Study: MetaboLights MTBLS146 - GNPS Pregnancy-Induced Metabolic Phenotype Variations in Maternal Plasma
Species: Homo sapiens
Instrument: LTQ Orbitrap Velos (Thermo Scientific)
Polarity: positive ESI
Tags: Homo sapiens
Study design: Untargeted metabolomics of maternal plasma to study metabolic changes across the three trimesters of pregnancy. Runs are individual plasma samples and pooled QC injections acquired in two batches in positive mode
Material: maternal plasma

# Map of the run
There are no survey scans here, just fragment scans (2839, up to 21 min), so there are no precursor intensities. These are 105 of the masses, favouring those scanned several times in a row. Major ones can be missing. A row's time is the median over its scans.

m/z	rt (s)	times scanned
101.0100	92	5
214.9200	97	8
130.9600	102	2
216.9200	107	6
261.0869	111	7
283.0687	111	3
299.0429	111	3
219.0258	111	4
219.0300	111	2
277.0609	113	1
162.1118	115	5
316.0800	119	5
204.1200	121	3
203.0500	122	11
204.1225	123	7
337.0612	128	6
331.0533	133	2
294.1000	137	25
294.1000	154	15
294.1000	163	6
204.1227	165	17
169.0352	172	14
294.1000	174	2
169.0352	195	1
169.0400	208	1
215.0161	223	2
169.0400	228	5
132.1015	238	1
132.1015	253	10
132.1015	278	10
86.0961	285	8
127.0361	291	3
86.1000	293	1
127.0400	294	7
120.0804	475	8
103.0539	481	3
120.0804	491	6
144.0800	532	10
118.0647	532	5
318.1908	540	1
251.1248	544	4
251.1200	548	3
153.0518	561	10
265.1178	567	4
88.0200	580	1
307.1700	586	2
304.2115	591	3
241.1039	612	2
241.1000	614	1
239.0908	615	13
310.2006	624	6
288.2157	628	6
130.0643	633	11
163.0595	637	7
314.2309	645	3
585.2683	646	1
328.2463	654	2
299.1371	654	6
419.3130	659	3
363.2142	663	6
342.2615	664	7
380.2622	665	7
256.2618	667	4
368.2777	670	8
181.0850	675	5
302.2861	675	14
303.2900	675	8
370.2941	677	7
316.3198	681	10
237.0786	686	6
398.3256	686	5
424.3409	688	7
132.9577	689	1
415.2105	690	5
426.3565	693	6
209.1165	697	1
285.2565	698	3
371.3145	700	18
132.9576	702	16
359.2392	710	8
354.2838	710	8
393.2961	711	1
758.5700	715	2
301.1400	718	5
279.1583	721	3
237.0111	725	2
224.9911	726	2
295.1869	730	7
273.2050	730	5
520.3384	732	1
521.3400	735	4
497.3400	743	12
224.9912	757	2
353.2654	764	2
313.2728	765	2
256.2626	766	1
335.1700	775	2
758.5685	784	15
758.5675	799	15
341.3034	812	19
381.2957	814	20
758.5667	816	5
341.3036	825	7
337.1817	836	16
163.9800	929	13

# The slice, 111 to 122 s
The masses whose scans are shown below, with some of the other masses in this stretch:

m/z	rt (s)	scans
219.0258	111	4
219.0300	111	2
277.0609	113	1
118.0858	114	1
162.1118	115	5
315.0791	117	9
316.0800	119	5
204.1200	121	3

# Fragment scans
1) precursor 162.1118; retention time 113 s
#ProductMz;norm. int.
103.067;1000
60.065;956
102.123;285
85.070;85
Tentative composition C7H16NO3+. This scan alone may not settle the call. Much of the strong signal is not assigned to this ion.

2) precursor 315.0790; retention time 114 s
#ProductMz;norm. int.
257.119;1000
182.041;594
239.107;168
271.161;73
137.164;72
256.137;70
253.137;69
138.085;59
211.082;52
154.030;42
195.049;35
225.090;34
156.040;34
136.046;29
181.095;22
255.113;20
Tentative composition C10H16N2NaO8+. Much of the strong signal is not assigned to this ion.

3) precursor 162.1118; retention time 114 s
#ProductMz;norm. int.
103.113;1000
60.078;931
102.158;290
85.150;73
Composition C7H16NO3+; not identified further. This scan alone may not settle the call. Much of the strong signal is not assigned to this ion.

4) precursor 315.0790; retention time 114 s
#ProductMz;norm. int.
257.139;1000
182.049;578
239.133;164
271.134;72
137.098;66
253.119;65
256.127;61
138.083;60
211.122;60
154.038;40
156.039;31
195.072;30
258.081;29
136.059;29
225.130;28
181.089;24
Composition C10H16N2NaO8+; not identified further. This scan alone may not settle the call. Much of the strong signal is not assigned to this ion.

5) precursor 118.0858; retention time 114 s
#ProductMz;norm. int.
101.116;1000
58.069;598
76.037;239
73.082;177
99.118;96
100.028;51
Tentative composition C5H12NO2+. Much of the strong signal is not assigned to this ion.

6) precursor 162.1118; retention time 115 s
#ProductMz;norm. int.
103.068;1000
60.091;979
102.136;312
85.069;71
Composition C7H16NO3+; not identified further. This scan alone may not settle the call. Much of the strong signal is not assigned to this ion.

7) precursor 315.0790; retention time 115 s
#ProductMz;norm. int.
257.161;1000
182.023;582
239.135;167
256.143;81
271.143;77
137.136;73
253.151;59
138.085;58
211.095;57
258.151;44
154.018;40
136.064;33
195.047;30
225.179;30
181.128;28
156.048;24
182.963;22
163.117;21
Tentative composition C10H16N2NaO8+. This scan alone may not settle the call. Much of the strong signal is not assigned to this ion.

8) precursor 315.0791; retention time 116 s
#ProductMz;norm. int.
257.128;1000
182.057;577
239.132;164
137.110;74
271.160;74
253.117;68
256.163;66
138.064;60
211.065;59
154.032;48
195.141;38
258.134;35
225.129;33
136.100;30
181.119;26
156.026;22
Tentative composition C10H16N2NaO8+. This scan alone may not settle the call. Much of the strong signal is not assigned to this ion.

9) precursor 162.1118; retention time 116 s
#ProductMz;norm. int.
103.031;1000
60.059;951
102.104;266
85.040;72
Composition C7H16NO3+; not identified further. This scan alone may not settle the call. Much of the strong signal is not assigned to this ion.

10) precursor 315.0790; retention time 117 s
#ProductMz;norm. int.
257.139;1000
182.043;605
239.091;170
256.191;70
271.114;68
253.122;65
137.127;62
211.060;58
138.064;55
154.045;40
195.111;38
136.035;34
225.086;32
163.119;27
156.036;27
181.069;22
Tentative composition C10H16N2NaO8+. This scan alone may not settle the call. Much of the strong signal is not assigned to this ion.

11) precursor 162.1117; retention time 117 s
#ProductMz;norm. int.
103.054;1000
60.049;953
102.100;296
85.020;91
Tentative composition C7H16NO3+. This scan alone may not settle the call. Much of the strong signal is not assigned to this ion.

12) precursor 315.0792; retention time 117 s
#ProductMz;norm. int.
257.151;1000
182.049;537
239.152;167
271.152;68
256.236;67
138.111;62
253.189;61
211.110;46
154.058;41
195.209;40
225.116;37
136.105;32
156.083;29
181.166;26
Composition C10H16N2NaO8+; not identified further. This scan alone may not settle the call. Much of the strong signal is not assigned to this ion.

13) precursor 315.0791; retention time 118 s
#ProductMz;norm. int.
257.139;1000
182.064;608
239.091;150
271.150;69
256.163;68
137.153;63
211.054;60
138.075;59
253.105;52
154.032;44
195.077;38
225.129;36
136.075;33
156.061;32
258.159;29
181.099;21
Tentative composition C10H16N2NaO8+. This scan alone may not settle the call. Much of the strong signal is not assigned to this ion.

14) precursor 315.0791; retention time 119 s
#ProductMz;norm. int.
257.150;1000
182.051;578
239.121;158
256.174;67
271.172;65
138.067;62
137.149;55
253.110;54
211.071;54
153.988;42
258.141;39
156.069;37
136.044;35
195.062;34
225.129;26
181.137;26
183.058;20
Composition C10H16N2NaO8+; not identified further. This scan alone may not settle the call. Much of the strong signal is not assigned to this ion.

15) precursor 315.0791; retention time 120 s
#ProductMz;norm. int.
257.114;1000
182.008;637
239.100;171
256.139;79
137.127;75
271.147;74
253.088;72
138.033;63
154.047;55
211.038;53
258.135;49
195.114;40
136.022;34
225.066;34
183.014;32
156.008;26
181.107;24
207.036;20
Composition C10H16N2NaO8+; not identified further. This scan alone may not settle the call. Much of the strong signal is not assigned to this ion.

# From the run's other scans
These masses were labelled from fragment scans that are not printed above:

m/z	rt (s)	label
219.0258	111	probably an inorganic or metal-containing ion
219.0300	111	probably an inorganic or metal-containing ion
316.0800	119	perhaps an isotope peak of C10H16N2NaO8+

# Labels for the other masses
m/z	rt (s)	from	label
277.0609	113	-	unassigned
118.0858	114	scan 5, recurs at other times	tentatively C5H12NO2+ (the spectrum may be mixed) (perhaps background, or a peak's tail)
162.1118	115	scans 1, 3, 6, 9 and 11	tentatively C7H16NO3+ (the spectrum may be mixed)
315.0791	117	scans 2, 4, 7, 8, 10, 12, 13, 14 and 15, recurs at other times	tentatively C10H16N2NaO8+ (the spectrum may be mixed) (perhaps background, or a peak's tail)
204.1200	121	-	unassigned